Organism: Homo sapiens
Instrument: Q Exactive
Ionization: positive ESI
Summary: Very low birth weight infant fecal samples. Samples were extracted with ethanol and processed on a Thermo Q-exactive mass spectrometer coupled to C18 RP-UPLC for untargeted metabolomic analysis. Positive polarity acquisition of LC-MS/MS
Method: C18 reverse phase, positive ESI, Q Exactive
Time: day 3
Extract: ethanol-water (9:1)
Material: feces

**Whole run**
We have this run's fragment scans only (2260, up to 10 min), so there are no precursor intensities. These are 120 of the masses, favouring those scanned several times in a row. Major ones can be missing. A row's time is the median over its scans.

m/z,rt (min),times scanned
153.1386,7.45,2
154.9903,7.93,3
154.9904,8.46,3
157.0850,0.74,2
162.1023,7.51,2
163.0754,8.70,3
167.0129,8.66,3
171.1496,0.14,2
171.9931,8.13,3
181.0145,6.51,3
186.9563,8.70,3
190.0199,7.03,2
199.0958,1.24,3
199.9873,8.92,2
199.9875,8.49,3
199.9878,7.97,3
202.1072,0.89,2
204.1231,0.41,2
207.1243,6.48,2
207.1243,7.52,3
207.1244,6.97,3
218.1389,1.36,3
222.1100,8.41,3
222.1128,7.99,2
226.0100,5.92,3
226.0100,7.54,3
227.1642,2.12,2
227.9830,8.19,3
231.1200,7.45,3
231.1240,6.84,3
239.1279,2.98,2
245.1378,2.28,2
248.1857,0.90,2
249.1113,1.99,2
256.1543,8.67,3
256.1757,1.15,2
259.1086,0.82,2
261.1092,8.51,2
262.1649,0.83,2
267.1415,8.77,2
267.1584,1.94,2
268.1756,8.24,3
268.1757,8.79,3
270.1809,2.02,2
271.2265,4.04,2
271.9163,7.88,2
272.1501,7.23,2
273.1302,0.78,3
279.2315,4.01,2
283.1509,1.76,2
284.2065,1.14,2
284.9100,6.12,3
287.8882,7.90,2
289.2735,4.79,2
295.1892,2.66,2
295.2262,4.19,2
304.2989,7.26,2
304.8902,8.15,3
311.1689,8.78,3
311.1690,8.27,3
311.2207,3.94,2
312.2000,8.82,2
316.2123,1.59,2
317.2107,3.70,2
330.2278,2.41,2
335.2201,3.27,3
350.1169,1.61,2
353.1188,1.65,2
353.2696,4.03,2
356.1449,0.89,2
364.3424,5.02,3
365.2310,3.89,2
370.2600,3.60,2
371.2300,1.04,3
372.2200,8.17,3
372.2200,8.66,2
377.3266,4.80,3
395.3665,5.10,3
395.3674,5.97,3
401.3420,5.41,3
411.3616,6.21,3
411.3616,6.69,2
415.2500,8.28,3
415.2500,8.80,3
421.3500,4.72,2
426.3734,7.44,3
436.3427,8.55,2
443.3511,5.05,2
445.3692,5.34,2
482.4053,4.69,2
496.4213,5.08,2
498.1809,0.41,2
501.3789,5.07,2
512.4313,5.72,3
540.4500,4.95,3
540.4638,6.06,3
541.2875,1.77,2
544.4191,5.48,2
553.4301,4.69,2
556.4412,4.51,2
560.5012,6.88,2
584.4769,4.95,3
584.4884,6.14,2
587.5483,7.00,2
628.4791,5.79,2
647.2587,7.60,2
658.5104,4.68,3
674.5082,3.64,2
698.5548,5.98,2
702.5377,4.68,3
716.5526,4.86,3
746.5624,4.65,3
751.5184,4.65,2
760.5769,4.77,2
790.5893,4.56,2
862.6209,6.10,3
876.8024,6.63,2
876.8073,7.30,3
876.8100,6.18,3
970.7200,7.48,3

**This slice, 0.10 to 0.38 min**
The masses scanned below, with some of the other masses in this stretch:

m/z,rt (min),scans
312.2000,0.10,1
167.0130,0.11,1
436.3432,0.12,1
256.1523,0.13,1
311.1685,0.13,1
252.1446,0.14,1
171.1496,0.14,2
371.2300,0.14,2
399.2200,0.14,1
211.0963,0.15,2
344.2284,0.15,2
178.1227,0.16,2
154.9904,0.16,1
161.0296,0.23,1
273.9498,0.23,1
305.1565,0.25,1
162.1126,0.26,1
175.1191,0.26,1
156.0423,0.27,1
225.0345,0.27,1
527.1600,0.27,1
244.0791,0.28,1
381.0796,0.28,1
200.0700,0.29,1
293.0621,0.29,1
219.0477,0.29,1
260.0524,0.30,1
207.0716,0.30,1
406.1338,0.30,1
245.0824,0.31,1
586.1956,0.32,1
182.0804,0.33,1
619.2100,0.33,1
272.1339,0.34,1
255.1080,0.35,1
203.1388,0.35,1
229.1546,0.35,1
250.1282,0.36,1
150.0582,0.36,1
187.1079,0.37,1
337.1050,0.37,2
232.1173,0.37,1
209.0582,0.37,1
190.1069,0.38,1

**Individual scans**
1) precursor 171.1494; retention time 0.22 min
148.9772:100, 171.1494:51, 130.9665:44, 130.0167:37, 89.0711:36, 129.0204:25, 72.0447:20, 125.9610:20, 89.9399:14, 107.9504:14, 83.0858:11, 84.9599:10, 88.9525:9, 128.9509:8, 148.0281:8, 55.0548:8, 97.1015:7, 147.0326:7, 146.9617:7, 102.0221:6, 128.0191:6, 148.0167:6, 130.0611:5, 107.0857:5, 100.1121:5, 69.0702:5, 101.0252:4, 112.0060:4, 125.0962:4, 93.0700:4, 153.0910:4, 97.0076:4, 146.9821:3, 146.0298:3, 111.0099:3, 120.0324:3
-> Ion formula probably C9H19N2O+. Much of the strong signal is not assigned to this ion.

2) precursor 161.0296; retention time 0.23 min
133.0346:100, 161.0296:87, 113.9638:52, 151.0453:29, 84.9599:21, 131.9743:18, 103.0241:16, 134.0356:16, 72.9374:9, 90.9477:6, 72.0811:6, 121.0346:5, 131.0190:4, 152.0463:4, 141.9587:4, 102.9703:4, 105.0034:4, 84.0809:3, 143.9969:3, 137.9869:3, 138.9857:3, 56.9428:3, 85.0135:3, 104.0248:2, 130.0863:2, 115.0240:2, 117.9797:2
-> Probably not a sample metabolite as such: magnesium adduct ion, MgC4H9O5+. This scan alone may not settle the call.

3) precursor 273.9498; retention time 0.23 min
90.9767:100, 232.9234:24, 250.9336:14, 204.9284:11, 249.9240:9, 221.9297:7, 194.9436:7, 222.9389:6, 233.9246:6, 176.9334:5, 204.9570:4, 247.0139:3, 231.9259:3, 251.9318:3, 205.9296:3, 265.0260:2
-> Likely inorganic or metal-containing ion.

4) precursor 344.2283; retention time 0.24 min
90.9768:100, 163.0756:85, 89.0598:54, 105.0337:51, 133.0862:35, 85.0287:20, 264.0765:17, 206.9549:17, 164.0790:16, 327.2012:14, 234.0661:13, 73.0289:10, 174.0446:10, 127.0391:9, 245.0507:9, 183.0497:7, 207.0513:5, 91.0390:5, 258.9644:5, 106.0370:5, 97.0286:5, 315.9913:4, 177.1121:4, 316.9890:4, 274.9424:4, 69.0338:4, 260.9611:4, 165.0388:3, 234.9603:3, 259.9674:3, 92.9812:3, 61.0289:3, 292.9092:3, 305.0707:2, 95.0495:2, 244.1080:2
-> Ion formula probably C14H34NO8+.
Fragment ions:
73.0289 = C3H5O2+
85.0287 = C4H5O2+
89.0598 = C4H9O2+
91.0390 = C3H7O3+
97.0286 = C5H5O2+
105.0337 = C7H5O+
127.0391 = C6H7O3+
133.0862 = C6H13O3+
163.0756 = C10H11O2+
177.1121 = C8H17O4+
183.0497 = C5H11O7+
327.2012 = C14H31O8+ (loss of NH3)

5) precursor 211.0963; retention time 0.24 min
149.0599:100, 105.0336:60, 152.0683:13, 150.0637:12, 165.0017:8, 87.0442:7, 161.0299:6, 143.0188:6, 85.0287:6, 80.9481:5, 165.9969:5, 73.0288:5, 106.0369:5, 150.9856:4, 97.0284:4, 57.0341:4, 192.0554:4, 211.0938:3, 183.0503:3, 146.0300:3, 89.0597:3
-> Tentatively 2-(2-Hydroxyethoxy)ethyl benzoate, O=C(OCCOCCO)c1ccccc1 or a related isomer (C11H14O4, [M+H]+).
Chance of each structure for C11H14O4 [M+H]+:
2-(2-Hydroxyethoxy)ethyl benzoate, O=C(OCCOCCO)c1ccccc1, p=42%
something else, p=58%
Fragment ions:
73.0288 = C3H5O2+ (loss of C8H10O2)
85.0287 = C4H5O2+ (loss of C7H10O2)
87.0442 = C4H7O2+ (loss of C7H8O2)
105.0336 = C7H5O+ (loss of C4H10O3)
149.0599 = C9H9O2+ (loss of C2H6O2)

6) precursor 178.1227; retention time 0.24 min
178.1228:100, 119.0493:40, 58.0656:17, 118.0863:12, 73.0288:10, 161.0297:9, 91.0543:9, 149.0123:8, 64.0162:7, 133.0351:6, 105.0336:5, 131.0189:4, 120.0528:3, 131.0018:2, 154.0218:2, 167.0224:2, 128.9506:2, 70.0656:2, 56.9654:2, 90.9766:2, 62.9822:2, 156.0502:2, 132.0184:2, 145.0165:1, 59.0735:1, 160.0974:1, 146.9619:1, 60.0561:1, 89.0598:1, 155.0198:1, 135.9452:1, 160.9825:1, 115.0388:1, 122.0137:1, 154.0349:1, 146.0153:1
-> Likely trimethyl(phenacyl)azanium, C[N+](C)(C)CC(=O)c1ccccc1 (C11H16NO, [M]+).
Chance of each structure for C11H16NO [M]+:
trimethyl(phenacyl)azanium, C[N+](C)(C)CC(=O)c1ccccc1, p=70%
something else, p=30%
Fragment ions:
58.0656 = C3H8N+ dimethyliminium
70.0656 = C4H8N+ (loss of C7H8O)
91.0543 = C7H7+ (loss of C4H9NO)
105.0336 = C7H5O+ benzoyl
119.0493 = C8H7O+ from *CC(=O)c1ccccc1
178.1228 = C11H16NO+ (precursor)

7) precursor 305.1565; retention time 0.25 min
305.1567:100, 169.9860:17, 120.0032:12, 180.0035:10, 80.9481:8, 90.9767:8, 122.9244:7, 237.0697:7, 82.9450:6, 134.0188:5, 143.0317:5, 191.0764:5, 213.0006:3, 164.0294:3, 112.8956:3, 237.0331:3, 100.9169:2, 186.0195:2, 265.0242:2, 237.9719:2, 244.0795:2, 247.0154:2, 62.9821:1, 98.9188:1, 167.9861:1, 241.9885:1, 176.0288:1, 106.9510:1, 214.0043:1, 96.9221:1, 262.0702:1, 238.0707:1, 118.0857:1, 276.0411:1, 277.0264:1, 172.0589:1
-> Ion formula C12H26NaO7+; adduct and structure open. This ion alone may not settle the call.

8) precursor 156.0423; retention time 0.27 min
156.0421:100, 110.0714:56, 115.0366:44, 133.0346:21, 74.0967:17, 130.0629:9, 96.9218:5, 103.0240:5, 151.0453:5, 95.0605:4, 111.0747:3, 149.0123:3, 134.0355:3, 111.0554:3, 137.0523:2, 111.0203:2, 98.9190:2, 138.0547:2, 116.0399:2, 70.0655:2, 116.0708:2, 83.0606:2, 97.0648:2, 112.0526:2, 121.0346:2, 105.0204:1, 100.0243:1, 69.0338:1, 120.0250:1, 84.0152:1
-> Ion formula probably C3H11NO4P+. The call may need more than this one scan. Much of the strong signal is not assigned to this ion.

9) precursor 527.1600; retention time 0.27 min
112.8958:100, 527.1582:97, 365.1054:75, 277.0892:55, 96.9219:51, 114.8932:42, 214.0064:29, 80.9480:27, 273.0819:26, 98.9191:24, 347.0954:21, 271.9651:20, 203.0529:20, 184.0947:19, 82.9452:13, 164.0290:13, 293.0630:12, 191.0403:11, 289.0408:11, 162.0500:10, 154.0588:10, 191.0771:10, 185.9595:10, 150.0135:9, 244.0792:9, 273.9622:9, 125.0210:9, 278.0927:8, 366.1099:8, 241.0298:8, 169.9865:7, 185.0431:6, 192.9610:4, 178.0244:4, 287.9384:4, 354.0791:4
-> Ion formula C18H32NaO16+; adduct and structure open. This scan alone may not settle the call.

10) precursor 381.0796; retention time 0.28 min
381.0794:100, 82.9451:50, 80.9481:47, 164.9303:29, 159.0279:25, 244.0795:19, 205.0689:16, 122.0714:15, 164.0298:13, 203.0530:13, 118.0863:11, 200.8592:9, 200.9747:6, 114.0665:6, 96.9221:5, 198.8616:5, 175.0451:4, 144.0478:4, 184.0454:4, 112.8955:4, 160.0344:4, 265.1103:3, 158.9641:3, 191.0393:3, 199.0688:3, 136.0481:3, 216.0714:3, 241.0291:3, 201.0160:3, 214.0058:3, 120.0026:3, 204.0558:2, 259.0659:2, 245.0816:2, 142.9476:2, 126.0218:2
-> Ion formula probably C12H22KO11+. This scan alone may not settle the call.

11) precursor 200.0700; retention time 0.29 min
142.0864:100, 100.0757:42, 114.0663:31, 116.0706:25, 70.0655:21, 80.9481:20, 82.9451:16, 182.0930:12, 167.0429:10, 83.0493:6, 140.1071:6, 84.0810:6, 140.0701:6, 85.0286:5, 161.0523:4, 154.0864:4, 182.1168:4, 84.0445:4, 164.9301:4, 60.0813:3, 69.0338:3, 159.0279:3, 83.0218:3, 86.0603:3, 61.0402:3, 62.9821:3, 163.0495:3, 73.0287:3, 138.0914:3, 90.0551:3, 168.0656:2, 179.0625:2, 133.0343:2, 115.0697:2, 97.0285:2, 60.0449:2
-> By mass alone: 85.0286 C4H5O2+, 70.0655 C4H8N+. Formula: undetermined. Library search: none.

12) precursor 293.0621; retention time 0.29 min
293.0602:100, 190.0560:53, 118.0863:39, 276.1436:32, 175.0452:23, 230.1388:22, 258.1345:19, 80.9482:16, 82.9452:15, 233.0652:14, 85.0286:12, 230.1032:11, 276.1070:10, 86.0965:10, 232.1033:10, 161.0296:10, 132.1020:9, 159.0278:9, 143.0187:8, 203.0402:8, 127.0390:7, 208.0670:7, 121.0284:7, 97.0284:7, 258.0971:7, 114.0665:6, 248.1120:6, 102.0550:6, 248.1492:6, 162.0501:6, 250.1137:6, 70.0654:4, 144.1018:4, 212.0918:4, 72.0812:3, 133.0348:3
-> By mass alone: 102.0550 C4H8NO2+, 86.0965 C5H12N+, 85.0286 C4H5O2+, 72.0812 C4H10N+, 70.0654 C4H8N+. Formula: undetermined. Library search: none.

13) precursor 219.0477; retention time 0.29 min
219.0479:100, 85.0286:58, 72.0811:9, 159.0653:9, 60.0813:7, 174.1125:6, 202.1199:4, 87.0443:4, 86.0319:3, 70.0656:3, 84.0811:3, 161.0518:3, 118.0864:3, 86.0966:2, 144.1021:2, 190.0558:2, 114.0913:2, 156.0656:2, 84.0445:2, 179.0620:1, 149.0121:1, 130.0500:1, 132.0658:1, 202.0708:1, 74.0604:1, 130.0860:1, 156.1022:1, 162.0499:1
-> Likely formula C6H12O7 ([M+Na]+, ion C6H12NaO7+).
Chance of each structure for C6H12O7 [M+Na]+:
6-hydroperoxycyclohexane-1,2,3,4,5-pentol, OOC1C(O)C(O)C(O)C(O)C1O, p=5%
6-(hydroperoxymethyl)oxane-2,3,4,5-tetrol, OOCC1OC(O)C(O)C(O)C1O, p=5%
1-(dioxiran-3-yl)pentane-1,2,3,4,5-pentol, OCC(O)C(O)C(O)C(O)C1OO1, p=5%
2-hydroperoxy-6-(hydroxymethyl)oxane-3,4,5-triol, OCC1OC(OO)C(O)C(O)C1O, p=3%
something else, p=82%
Fragment ions:
85.0286 = C4H5O2+
87.0443 = C4H7O2+ (loss of C2H5NaO5)
219.0479 = C6H12NaO7+ (precursor)

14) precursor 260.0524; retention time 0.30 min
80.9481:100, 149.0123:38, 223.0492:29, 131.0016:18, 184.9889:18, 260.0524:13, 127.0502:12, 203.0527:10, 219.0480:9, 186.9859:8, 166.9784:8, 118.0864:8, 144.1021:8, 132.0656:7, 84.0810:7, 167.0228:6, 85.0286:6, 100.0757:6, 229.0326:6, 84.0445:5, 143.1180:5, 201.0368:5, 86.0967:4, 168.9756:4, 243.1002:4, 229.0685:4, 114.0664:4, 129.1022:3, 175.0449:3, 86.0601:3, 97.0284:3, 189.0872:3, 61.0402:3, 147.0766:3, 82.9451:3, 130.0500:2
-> Ion formula probably C6H15NO8P+. This scan alone may not settle the call. Much of the strong signal is not assigned to this ion.

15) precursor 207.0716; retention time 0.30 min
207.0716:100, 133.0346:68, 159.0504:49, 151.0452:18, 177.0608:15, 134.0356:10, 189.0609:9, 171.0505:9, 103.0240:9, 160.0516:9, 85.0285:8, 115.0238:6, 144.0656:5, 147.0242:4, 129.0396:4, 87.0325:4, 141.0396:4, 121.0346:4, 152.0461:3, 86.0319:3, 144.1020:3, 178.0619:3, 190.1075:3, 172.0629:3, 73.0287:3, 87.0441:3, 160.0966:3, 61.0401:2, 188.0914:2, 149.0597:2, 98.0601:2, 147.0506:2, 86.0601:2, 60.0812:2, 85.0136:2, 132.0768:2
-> Precursor loses H2O to 189.0609, CH2O to 177.0608, 2 H2O to 171.0505. Formula: undetermined. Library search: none.

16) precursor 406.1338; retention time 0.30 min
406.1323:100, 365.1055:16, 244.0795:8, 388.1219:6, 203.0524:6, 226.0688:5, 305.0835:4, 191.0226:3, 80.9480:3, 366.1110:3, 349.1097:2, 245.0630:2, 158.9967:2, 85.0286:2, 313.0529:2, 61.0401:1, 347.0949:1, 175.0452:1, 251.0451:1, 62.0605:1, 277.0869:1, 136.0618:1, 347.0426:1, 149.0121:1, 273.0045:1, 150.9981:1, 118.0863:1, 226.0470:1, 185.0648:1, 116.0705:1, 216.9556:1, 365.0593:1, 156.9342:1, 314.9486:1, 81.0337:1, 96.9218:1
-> Likely formula C14H25NO11 ([M+Na]+, ion C14H25NNaO11+).
Chance of each structure for C14H25NO11 [M+Na]+:
beta-GalNAc-(1->4)-Gal, CC(=O)NC1C(OC2C(CO)OC(O)C(O)C2O)OC(CO)C(O)C1O, p=6%
Gal.beta.1-4GlcNAc, CC(=O)NC1C(O)OC(CO)C(OC2OC(CO)C(O)C(O)C2O)C1O, p=4%
something else, p=90%
Fragment ions:
62.0605 = C2H8NO+
85.0286 = C4H5O2+
118.0863 = C5H12NO2+
185.0648 = C5H13O7+
191.0226 = C9H5NO4+•
203.0524 = C6H12NaO6+
226.0688 = C8H13NNaO5+ (loss of C6H12O6)
244.0795 = C8H15NNaO6+ (loss of C6H10O5)
245.0630 = C8H14NaO7+ (loss of C6H11NO4)
305.0835 = C10H18NaO9+ (loss of C4H7NO2)
347.0949 = C12H20NaO10+ (loss of C2H5NO)
349.1097 = C12H22NaO10+ (loss of C2H3NO)
365.1055 = C12H22NaO11+ (loss of C2H3N)
388.1219 = C14H23NNaO10+ (loss of H2O)
406.1323 = C14H25NNaO11+ (precursor)

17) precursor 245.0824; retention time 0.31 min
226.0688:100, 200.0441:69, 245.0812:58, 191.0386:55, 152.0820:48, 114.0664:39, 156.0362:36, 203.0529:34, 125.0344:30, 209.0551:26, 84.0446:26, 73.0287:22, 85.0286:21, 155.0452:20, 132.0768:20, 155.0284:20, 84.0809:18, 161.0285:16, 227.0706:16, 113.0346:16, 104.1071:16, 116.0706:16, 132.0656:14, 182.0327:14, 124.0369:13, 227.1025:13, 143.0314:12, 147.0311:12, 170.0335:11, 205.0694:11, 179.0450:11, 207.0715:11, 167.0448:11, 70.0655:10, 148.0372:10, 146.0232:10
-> Ion formula probably C8H15NNaO6+. What was isolated is the M+1 isotope of that ion.

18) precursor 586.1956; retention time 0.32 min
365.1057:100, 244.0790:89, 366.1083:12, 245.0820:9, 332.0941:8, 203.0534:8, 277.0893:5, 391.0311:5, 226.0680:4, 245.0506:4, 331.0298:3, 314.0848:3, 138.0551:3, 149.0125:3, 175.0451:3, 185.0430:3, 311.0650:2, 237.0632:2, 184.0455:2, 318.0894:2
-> Ion formula probably C20H37NNaO17+.
Fragment ions:
203.0534 = C6H12NaO6+
226.0680 = C8H13NNaO5+
244.0790 = C8H15NNaO6+
277.0893 = C9H18NaO8+
332.0941 = C11H19NNaO9+
365.1057 = C12H22NaO11+

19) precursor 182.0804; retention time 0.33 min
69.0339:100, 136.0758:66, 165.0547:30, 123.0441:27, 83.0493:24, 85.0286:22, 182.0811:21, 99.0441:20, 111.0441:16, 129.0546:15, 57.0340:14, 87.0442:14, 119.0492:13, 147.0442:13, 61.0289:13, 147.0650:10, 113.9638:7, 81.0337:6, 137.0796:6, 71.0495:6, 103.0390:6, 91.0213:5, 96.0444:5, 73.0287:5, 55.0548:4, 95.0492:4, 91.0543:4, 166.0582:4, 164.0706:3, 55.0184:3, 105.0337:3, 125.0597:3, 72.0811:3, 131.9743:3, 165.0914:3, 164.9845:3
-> Ion formula probably C9H12NO3+.
Fragment ions:
57.0340 = C3H5O+ (loss of C6H7NO2)
61.0289 = C2H5O2+ (loss of C7H7NO)
69.0339 = C4H5O+ (loss of C5H7NO2)
71.0495 = C4H7O+ (loss of C5H5NO2)
73.0287 = C3H5O2+ (loss of C6H7NO)
81.0337 = C5H5O+ (loss of C4H7NO2)
83.0493 = C5H7O+ (loss of C4H5NO2)
85.0286 = C4H5O2+ (loss of C5H7NO)
87.0442 = C4H7O2+ (loss of C5H5NO)
96.0444 = C5H6NO+ (loss of C4H6O2)
99.0441 = C5H7O2+ (loss of C4H5NO)
103.0390 = C4H7O3+ (loss of C5H5N)
111.0441 = C6H7O2+ (loss of C3H5NO)
119.0492 = C8H7O+ (loss of CH5NO2)
123.0441 = C7H7O2+ (loss of C2H5NO)
129.0546 = C6H9O3+ (loss of C3H3N)
136.0758 = C8H10NO+ (loss of CH2O2)
147.0442 = C9H7O2+ (loss of H2O + NH3)
165.0547 = C9H9O3+ (loss of NH3)
182.0811 = C9H12NO3+ (precursor)

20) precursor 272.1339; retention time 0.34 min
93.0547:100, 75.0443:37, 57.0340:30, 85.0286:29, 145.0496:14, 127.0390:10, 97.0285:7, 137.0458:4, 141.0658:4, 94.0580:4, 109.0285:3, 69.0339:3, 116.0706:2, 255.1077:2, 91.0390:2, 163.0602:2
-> Tentatively 2-(alpha-galactosyl)glycerol, OCC(CO)OC1OC(CO)C(O)C(O)C1O or a related isomer (C9H18O8, [M+NH4]+).
Fragment ions:
57.0340 = C3H5O+
75.0443 = C3H7O2+ (loss of C6H15NO6)
85.0286 = C4H5O2+
93.0547 = C3H9O3+ (loss of C6H13NO5)
97.0285 = C5H5O2+
127.0390 = C6H7O3+
145.0496 = C6H9O4+

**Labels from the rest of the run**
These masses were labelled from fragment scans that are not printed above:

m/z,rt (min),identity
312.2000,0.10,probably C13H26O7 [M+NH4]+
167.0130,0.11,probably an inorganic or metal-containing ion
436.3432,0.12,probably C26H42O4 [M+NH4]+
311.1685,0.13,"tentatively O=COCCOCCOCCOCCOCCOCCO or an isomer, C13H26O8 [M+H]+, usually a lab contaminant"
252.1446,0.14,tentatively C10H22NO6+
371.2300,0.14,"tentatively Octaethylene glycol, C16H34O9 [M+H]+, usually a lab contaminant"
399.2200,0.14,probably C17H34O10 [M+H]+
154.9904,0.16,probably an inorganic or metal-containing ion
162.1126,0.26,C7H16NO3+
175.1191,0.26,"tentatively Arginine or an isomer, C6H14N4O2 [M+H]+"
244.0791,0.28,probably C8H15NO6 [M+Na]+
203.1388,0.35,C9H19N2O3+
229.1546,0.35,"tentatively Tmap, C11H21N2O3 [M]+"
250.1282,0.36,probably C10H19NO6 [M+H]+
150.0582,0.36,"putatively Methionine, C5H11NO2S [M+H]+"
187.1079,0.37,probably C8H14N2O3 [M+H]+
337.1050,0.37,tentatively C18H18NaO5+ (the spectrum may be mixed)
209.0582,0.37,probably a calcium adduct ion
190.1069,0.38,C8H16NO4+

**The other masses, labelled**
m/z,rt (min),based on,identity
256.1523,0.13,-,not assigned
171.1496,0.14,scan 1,tentatively C9H19N2O+ (the spectrum may be mixed)
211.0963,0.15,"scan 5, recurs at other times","tentatively 2-(2-Hydroxyethoxy)ethyl benzoate or an isomer, C11H14O4 [M+H]+, usually a lab contaminant (perhaps background, or a peak's tail)"
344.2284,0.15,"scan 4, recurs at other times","tentatively C14H34NO8+ (perhaps background, or a peak's tail)"
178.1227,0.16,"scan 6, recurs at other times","likely trimethyl(phenacyl)azanium, C11H16NO [M]+ (perhaps background, or a peak's tail)"
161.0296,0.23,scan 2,probably a magnesium adduct ion
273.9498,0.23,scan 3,probably an inorganic or metal-containing ion
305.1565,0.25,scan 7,probably C12H26NaO7+
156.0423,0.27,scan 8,tentatively C3H11NO4P+ (the spectrum may be mixed)
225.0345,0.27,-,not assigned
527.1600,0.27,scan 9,probably C18H32NaO16+
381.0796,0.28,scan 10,tentatively C12H22KO11+
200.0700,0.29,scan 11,not assigned
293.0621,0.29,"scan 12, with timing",probably [M+K]+ of the molecule that gives 272.1339 (tentatively 2-(alpha-galactosyl)glycerol or an isomer)
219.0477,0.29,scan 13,probably C6H12O7 [M+Na]+
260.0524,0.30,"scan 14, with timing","tentatively C6H15NO8P+ (the spectrum may be mixed), though it may just be [M+K]+ of the molecule that gives 244.0791 (C8H15NO6)"
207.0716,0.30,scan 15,not assigned
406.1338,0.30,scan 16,probably C14H25NO11 [M+Na]+
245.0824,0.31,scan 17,perhaps an isotope peak of C8H15NNaO6+
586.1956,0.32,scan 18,tentatively C20H37NNaO17+
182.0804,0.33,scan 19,tentatively C9H12NO3+
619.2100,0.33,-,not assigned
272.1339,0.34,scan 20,"tentatively 2-(alpha-galactosyl)glycerol or an isomer, C9H18O8 [M+NH4]+"
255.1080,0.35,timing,probably [M+H]+ of the molecule that gives 272.1339 (tentatively 2-(alpha-galactosyl)glycerol or an isomer)
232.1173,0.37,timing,probably [M+H-H2O]+ of the molecule that gives 250.1282 (C10H19NO6)

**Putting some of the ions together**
- At 0.34 min, 3 masses probably come from one molecule, tentatively 2-(alpha-galactosyl)glycerol or an isomer (C9H18O8): 272.1339 [M+NH4]+, 255.1080 [M+H]+ and 293.0621 [M+K]+.
- At 0.36 min, 2 masses probably come from one molecule, C10H19NO6: 250.1282 [M+H]+ and 232.1173 [M+H-H2O]+.